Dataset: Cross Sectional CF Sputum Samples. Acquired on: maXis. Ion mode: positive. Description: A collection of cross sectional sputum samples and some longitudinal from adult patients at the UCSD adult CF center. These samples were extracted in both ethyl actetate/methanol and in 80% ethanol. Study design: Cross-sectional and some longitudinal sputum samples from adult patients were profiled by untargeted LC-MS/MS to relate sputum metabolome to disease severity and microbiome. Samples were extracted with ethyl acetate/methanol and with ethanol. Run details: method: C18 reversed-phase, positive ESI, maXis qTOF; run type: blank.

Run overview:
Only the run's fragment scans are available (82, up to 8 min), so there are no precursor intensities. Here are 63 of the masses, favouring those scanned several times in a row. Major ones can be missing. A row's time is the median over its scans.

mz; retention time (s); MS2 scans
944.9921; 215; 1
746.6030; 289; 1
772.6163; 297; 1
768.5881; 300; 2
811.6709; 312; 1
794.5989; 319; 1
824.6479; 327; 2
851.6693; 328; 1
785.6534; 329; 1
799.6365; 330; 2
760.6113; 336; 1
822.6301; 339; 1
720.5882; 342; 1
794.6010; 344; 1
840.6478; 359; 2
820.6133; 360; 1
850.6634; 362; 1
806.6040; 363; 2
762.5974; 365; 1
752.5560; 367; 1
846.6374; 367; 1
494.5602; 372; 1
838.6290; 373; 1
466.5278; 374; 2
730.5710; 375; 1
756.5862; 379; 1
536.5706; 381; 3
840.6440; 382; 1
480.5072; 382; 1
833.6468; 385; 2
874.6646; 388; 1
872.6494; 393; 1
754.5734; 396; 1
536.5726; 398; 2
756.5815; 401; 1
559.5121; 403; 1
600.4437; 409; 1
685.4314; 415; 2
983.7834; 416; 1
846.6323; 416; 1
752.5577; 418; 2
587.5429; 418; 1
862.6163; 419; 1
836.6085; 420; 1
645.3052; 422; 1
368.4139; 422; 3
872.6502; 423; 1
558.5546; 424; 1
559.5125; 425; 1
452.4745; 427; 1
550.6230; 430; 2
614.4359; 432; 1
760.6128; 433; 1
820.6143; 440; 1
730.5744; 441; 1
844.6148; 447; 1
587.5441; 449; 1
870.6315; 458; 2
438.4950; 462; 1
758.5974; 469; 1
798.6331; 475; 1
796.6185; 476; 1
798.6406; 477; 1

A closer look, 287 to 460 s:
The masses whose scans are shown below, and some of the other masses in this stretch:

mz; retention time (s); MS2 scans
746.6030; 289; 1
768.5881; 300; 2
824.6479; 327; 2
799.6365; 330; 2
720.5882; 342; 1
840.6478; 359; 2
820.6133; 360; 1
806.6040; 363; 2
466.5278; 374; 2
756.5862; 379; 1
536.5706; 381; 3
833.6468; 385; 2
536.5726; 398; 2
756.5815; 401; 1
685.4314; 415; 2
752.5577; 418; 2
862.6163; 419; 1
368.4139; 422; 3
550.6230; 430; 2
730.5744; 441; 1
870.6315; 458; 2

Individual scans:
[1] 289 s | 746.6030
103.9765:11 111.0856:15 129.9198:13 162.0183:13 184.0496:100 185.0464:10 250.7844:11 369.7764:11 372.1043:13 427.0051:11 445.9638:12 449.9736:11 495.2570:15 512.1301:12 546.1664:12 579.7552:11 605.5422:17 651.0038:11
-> Tentative composition C42H85NO7P+.

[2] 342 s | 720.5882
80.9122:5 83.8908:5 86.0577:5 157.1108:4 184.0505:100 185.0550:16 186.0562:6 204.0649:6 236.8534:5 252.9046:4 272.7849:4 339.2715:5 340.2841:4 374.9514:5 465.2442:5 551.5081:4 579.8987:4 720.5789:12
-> Tentative composition C40H83NO7P+. Confidence 0.82.
Annotated peaks: 340.2841: C20H38NO3+

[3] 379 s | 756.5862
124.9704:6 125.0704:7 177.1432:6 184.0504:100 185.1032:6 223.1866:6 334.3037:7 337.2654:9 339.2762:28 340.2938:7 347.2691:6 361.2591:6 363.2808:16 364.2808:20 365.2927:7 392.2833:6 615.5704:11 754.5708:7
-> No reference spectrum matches. No formula scored well. Precursor loses C2H8NO4P to 615.5704.

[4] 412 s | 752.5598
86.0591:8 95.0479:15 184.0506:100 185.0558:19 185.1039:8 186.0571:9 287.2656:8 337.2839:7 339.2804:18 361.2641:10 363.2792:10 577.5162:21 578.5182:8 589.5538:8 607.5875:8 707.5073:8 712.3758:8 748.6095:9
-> Tentative composition C43H79NO7P+. Confidence 0.58.
Annotated peaks: 589.5538: C39H73O3+; 577.5162: C37H69O4+; 86.0591: C4H8NO+

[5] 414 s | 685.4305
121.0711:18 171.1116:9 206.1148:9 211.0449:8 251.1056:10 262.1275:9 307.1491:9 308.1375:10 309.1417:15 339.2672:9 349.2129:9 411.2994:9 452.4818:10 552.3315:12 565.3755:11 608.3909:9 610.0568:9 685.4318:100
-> Tentative composition C42H63NaO4P+. This ion alone may not settle the call.

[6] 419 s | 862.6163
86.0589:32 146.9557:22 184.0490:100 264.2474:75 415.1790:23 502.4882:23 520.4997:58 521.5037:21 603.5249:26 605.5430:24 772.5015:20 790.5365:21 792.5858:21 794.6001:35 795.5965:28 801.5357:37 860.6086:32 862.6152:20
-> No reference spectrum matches. No formula scored well.

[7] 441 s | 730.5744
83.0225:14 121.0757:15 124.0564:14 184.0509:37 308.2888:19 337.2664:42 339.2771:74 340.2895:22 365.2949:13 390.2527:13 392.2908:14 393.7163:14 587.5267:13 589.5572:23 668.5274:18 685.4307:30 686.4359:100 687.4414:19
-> Tentative composition C41H81NO7P+. Much of the strong signal is not assigned to this ion.

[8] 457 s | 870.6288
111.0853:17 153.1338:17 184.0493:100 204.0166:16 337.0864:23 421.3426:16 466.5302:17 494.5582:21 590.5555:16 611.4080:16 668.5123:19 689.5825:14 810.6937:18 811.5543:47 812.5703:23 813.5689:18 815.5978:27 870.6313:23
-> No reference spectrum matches. No formula scored well. Precursor loses C3H9N to 811.5543.

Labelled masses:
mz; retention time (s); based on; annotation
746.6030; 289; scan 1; tentatively C42H85NO7P+
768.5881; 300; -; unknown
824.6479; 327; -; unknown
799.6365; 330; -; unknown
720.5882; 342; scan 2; tentatively C40H83NO7P+
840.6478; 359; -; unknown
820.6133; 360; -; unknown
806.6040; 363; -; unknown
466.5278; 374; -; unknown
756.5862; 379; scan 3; unknown
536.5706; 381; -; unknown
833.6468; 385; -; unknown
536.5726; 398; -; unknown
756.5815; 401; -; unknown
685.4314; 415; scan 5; tentatively C42H63NaO4P+
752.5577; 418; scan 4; tentatively C43H79NO7P+
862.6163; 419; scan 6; unknown
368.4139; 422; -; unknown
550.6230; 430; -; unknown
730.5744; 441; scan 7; tentatively C41H81NO7P+ (the spectrum may be mixed)
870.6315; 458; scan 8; unknown